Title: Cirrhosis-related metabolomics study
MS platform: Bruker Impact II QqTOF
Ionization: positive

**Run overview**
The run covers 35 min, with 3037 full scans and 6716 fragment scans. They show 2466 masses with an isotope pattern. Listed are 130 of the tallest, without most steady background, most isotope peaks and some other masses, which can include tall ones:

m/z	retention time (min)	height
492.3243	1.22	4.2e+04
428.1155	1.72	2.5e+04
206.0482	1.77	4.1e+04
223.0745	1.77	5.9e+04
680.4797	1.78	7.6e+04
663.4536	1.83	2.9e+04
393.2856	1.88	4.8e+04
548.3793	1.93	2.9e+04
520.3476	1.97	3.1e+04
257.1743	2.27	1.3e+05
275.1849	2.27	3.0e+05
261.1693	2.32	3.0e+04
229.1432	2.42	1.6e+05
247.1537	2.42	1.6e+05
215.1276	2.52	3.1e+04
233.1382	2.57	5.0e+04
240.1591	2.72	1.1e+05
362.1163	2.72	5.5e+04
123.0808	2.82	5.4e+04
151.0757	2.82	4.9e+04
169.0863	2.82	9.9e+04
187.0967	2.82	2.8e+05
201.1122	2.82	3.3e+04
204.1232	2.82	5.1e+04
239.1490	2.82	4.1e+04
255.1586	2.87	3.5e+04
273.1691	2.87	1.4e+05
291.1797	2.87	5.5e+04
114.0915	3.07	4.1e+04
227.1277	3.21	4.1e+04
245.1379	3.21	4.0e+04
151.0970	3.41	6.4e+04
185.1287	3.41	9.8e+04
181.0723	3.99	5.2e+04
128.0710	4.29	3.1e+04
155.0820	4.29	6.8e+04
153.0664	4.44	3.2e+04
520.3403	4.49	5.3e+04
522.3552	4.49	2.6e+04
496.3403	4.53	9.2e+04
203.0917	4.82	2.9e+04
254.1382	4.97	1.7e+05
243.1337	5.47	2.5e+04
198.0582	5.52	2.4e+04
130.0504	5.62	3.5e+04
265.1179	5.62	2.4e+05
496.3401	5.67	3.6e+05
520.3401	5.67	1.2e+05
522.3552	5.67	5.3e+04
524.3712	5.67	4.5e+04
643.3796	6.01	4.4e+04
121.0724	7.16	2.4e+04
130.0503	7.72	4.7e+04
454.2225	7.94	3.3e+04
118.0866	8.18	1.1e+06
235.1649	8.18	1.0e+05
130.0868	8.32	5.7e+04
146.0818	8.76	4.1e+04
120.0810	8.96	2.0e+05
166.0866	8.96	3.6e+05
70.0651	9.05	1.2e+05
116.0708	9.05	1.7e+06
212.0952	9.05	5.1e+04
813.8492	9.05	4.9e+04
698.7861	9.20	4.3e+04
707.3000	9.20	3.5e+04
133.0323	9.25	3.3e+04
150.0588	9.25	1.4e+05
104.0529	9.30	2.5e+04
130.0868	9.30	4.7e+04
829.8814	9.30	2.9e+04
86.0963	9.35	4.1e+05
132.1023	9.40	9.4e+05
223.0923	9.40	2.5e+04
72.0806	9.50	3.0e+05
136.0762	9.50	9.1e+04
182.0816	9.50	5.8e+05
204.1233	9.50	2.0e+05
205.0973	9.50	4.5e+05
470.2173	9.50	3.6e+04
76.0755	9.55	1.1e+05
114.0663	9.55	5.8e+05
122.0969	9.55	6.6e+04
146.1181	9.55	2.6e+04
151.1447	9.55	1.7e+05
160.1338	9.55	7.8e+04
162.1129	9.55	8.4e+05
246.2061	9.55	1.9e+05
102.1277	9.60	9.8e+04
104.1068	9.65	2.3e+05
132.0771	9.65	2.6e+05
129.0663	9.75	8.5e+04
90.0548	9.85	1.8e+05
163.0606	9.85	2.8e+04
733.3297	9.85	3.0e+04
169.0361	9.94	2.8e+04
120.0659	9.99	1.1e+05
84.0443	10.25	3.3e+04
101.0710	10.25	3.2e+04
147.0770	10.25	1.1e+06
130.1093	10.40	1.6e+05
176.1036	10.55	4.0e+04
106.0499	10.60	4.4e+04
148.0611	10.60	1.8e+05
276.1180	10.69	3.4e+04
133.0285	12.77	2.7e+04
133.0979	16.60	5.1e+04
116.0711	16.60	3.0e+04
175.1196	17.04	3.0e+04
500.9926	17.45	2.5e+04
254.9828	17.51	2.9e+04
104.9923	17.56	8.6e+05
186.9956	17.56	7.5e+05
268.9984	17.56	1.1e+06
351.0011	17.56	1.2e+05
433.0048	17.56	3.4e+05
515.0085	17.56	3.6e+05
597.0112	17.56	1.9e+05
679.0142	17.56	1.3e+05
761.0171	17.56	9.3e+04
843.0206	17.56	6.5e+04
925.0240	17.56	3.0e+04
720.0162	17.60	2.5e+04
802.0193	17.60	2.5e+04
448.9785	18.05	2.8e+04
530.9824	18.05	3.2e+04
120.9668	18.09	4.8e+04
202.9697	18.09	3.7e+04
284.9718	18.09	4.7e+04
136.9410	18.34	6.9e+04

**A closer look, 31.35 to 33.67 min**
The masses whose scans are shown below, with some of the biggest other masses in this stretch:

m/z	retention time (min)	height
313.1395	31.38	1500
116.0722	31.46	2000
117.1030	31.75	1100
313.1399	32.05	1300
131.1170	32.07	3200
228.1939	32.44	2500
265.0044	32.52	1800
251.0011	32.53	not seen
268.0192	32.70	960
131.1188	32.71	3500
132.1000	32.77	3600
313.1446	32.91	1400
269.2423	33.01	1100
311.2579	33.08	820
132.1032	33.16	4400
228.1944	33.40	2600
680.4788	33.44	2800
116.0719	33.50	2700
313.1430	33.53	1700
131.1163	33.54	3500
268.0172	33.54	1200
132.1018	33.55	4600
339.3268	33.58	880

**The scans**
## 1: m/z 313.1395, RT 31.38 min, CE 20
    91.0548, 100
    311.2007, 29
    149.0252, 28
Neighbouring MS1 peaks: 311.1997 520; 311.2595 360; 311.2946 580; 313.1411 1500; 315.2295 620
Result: [M+H]+ of C19H20O4; probably Benzyl butyl phthalate, CCCCOC(=O)c1ccccc1C(=O)OCc1ccccc1 or a near isomer. A better scan would help confirm this.
Peaks: 91.0548 = C7H7+; 149.0252 = C8H5O3+

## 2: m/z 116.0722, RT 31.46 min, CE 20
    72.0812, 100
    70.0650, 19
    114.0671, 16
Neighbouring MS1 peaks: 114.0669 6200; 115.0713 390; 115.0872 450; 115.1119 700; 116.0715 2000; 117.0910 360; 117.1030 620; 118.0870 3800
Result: Likely formula C5H9NO2 ([M+H]+, ion C5H10NO2+).
Candidates for C5H9NO2 [M+H]+, with the chance of each: cyclopropyl(methyl)carbamic acid, CN(C(=O)O)C1CC1: 5%; 4,4-dimethyl-1,3-oxazolidin-2-one, CC1(C)COC(=O)N1: 5%; butylidenecarbamic acid, CCCC=NC(=O)O: 3%; other: 87%
Peaks: 70.0650 = C4H8N+ (loss of CH2O2); 72.0812 = C4H10N+ (loss of CO2)

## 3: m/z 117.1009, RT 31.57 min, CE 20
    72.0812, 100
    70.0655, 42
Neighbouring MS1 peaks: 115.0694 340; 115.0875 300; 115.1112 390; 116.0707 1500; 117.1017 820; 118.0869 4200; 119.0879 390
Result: Likely formula C5H12N2O ([M+H]+, ion C5H13N2O+). A better scan would help confirm this.
Peaks: 70.0655 = C4H8N+ (loss of CH5NO); 72.0812 = C4H10N+ (loss of CH3NO)

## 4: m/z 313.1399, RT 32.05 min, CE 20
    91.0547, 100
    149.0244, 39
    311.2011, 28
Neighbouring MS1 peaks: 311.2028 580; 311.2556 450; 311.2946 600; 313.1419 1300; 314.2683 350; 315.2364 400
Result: [M+H]+ of C19H20O4; probably Benzyl butyl phthalate, CCCCOC(=O)c1ccccc1C(=O)OCc1ccccc1 or a near isomer. Likely class: Benzene and substituted derivatives. A better scan would help confirm this.
Peaks: 91.0547 = C7H7+; 149.0244 = C8H5O3+

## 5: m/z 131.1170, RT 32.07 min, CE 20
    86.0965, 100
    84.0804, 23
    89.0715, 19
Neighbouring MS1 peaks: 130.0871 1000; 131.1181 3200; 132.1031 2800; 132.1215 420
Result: Likely formula C6H14N2O ([M+H]+, ion C6H15N2O+). Likely class: Carboxylic acids and derivatives.
Candidates for C6H14N2O [M+H]+, with the chance of each: 2-(ethylamino)butanamide, CCNC(CC)C(N)=O: 5%; 2-[ethyl(methyl)amino]propanamide, CCN(C)C(C)C(N)=O: 5%; isoleucinamide, CCC(C)C(N)C(N)=O: 5%; CC(C)CC(N)C(N)=O: 5%; other: 80%
Peaks: 84.0804 = C5H10N+ (loss of CH5NO); 86.0965 = C5H12N+ (loss of CH3NO); 89.0715 = C3H9N2O+ (loss of C3H6)

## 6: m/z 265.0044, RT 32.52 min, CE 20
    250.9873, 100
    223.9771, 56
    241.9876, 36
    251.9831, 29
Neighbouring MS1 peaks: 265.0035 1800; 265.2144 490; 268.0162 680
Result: Reads as inorganic or metal-containing ion.

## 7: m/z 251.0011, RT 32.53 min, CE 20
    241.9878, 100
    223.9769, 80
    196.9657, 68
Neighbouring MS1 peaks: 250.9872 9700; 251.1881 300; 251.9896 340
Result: Reads as inorganic or metal-containing ion.

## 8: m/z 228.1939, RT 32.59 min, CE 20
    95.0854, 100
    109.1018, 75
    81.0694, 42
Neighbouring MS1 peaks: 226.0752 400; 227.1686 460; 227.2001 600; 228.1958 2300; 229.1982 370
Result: Composition C13H26NO2+; not identified further.
Peaks: 81.0694 = C6H9+; 95.0854 = C7H11+; 109.1018 = C8H13+

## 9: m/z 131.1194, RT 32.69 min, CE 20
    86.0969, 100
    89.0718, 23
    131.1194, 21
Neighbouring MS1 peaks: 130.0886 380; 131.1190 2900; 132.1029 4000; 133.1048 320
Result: Likely formula C6H14N2O ([M+H]+, ion C6H15N2O+). A better scan would help confirm this.
Peaks: 86.0969 = C5H12N+ (loss of CH3NO); 89.0718 = C3H9N2O+ (loss of C3H6); 131.1194 = C6H15N2O+ precursor

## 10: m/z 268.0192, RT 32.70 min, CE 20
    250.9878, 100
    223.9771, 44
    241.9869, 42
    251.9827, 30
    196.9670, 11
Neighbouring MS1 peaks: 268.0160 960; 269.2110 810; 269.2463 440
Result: Reads as inorganic or metal-containing ion.

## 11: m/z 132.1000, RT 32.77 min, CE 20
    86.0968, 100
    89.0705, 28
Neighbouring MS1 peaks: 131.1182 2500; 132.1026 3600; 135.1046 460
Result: Likely formula C6H13NO2 ([M+H]+, ion C6H14NO2+). Likely class: Carboxylic acids and derivatives.
Candidates for C6H13NO2 [M+H]+, with the chance of each: Leucine, CC(C)CC(N)C(=O)O: 13%; Isoleucine, CCC(C)C(N)C(=O)O: 7%; other: 80%
Peaks: 86.0968 = C5H12N+ (loss of CH2O2)

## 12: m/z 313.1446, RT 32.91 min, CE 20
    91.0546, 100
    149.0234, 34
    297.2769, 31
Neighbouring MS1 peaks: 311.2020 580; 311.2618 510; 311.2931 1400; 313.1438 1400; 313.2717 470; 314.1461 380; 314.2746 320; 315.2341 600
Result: [M+H]+ of C19H20O4; probably Benzyl butyl phthalate, CCCCOC(=O)c1ccccc1C(=O)OCc1ccccc1 or a near isomer. Likely class: Benzene and substituted derivatives. A better scan would help confirm this.
Peaks: 91.0546 = C7H7+; 149.0234 = C8H5O3+

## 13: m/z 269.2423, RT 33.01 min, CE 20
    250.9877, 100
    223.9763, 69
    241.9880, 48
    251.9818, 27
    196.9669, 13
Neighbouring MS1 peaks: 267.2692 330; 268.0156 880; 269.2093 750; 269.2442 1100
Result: Reads as inorganic or metal-containing ion.

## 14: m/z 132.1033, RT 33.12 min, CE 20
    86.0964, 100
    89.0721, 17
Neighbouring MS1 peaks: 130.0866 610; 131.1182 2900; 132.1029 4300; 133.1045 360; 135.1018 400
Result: Likely formula C6H13NO2 ([M+H]+, ion C6H14NO2+). Likely class: Carboxylic acids and derivatives. A better scan would help confirm this.
Candidates for C6H13NO2 [M+H]+, with the chance of each: Leucine, CC(C)CC(N)C(=O)O: 12%; Isoleucine, CCC(C)C(N)C(=O)O: 6%; other: 82%
Peaks: 86.0964 = C5H12N+ (loss of CH2O2)

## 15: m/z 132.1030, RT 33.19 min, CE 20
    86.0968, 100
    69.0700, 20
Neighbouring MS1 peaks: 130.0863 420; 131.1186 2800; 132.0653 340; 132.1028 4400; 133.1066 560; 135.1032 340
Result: [M+H]+ of C6H13NO2; a weak lead is Isoleucine, CCC(C)C(N)C(=O)O or something close to it.
Peaks: 69.0700 = C5H9+ (loss of CH5NO2); 86.0968 = C5H12N+ (loss of CH2O2)

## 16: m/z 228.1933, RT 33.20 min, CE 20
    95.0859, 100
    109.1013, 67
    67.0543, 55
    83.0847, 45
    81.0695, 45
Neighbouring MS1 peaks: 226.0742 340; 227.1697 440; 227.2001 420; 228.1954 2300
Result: Composition C13H26NO2+; not identified further. A better scan would help confirm this.
Peaks: 67.0543 = C5H7+; 81.0695 = C6H9+; 83.0847 = C6H11+; 95.0859 = C7H11+; 109.1013 = C8H13+

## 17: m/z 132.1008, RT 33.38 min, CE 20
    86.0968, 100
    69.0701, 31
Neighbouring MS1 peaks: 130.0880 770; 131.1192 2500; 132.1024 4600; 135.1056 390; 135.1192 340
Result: Likely formula C6H13NO2 ([M+H]+, ion C6H14NO2+). Likely class: Carboxylic acids and derivatives.
Candidates for C6H13NO2 [M+H]+, with the chance of each: Isoleucine, CCC(C)C(N)C(=O)O: 11%; Norleucine, CCCCC(N)C(=O)O: 7%; other: 82%
Peaks: 69.0701 = C5H9+ (loss of CH5NO2); 86.0968 = C5H12N+ (loss of CH2O2)

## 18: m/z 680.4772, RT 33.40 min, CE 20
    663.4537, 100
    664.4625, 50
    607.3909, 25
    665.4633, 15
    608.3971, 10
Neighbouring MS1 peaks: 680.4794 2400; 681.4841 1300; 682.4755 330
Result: Tentative formulas, best first: C42H67NO4P+ 0.27; C38H66NO9+ 0.15; C35H70NO9S+ 0.09. Mass differences fit NH3 to 663.4537.

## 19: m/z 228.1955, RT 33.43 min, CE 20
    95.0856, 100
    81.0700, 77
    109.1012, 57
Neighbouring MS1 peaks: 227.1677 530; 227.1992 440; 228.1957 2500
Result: Composition C13H26NO2+; not identified further.
Peaks: 81.0700 = C6H9+; 95.0856 = C7H11+; 109.1012 = C8H13+

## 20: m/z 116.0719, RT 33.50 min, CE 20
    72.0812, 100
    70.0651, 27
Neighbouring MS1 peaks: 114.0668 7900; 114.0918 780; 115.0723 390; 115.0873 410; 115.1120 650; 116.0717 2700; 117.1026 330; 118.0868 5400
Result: [M+H]+ of C5H9NO2; best candidate, uncertain: Proline, O=C(O)C1CCCN1. A better scan would help confirm this.
Candidates for C5H9NO2 [M+H]+, with the chance of each: Proline, O=C(O)C1CCCN1: 61%; Allylglycine, C=CCC(N)C(=O)O: 4%; other: 35%
Peaks: 70.0651 = C4H8N+ (loss of CH2O2); 72.0812 = C4H10N+ (loss of CO2)

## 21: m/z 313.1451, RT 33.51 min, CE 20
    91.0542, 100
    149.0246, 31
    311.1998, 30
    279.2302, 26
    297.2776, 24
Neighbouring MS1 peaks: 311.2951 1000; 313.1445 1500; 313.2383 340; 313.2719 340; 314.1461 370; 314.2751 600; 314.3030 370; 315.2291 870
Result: [M+H]+ of C19H20O4; probably Benzyl butyl phthalate, CCCCOC(=O)c1ccccc1C(=O)OCc1ccccc1 or a near isomer. Likely class: Benzene and substituted derivatives. A better scan would help confirm this.
Peaks: 91.0542 = C7H7+; 149.0246 = C8H5O3+

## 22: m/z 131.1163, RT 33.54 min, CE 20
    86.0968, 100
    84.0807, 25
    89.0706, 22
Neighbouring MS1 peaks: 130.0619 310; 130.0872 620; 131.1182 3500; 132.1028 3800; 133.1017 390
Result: Likely formula C6H14N2O ([M+H]+, ion C6H15N2O+). Likely class: Carboxylic acids and derivatives.
Candidates for C6H14N2O [M+H]+, with the chance of each: 2-(ethylamino)butanamide, CCNC(CC)C(N)=O: 5%; 2-[ethyl(methyl)amino]propanamide, CCN(C)C(C)C(N)=O: 5%; isoleucinamide, CCC(C)C(N)C(N)=O: 5%; CC(C)CC(N)C(N)=O: 5%; other: 80%
Peaks: 84.0807 = C5H10N+ (loss of CH5NO); 86.0968 = C5H12N+ (loss of CH3NO); 89.0706 = C3H9N2O+ (loss of C3H6)

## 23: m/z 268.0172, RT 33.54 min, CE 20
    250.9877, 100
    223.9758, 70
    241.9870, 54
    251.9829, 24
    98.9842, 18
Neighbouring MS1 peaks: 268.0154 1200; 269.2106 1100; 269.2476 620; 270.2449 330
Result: Reads as inorganic or metal-containing ion.

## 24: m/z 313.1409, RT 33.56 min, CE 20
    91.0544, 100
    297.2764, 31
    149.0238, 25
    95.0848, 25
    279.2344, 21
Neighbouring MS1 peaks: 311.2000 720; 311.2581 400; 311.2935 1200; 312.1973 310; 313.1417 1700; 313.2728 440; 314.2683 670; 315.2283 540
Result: [M+H]+ of C19H20O4; probably Benzyl butyl phthalate, CCCCOC(=O)c1ccccc1C(=O)OCc1ccccc1 or a near isomer. A better scan would help confirm this.
Peaks: 91.0544 = C7H7+; 95.0848 = C7H11+; 149.0238 = C8H5O3+

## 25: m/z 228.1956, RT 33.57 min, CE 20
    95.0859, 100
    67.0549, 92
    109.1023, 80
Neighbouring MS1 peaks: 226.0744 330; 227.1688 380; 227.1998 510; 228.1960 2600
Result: Composition C13H26NO2+; not identified further.
Peaks: 67.0549 = C5H7+; 95.0859 = C7H11+; 109.1023 = C8H13+

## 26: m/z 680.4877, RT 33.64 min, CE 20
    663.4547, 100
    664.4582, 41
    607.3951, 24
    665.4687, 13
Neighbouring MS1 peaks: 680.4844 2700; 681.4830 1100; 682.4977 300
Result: Best ion formula, uncertain: C42H67NO4P+.
Peaks: 607.3951 = C38H56O4P+ (loss of C4H11N); 663.4547 = C42H64O4P+ (loss of NH3)

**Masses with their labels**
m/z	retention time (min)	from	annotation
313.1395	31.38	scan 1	likely Benzyl butyl phthalate or an isomer, C19H20O4 [M+H]+, usually a lab contaminant
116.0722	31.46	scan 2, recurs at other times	probably C5H9NO2 [M+H]+ (perhaps background, or a peak's tail)
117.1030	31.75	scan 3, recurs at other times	probably C5H12N2O [M+H]+ (perhaps background, or a peak's tail)
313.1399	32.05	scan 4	likely Benzyl butyl phthalate or an isomer, C19H20O4 [M+H]+, usually a lab contaminant
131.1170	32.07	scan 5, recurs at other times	probably C6H14N2O [M+H]+ (perhaps background, or a peak's tail)
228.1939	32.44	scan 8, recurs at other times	C13H26NO2+ (perhaps background, or a peak's tail)
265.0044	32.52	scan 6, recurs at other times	probably an inorganic or metal-containing ion (perhaps background, or a peak's tail)
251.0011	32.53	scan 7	probably an inorganic or metal-containing ion (not in the survey scan, so doubtful)
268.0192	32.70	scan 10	probably an inorganic or metal-containing ion
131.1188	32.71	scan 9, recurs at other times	probably C6H14N2O [M+H]+ (perhaps background, or a peak's tail)
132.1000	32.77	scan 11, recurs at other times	probably C6H13NO2 [M+H]+ (perhaps background, or a peak's tail)
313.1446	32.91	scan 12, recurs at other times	likely Benzyl butyl phthalate or an isomer, C19H20O4 [M+H]+, usually a lab contaminant (perhaps background, or a peak's tail)
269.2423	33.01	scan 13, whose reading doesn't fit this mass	no label
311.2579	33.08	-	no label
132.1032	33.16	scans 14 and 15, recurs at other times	tentatively Isoleucine or an isomer, C6H13NO2 [M+H]+ (perhaps background, or a peak's tail)
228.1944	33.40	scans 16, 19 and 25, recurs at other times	probably C13H26NO2+ (perhaps background, or a peak's tail)
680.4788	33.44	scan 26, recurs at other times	tentatively C42H67NO4P+ (perhaps background, or a peak's tail)
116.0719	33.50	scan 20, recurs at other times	tentatively Proline, C5H9NO2 [M+H]+ (perhaps background, or a peak's tail)
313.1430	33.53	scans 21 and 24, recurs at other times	likely Benzyl butyl phthalate or an isomer, C19H20O4 [M+H]+, usually a lab contaminant (perhaps background, or a peak's tail)
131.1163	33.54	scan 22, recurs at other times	probably C6H14N2O [M+H]+ (perhaps background, or a peak's tail)
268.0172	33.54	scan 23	probably an inorganic or metal-containing ion
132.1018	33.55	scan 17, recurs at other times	probably C6H13NO2 [M+H]+ (perhaps background, or a peak's tail)
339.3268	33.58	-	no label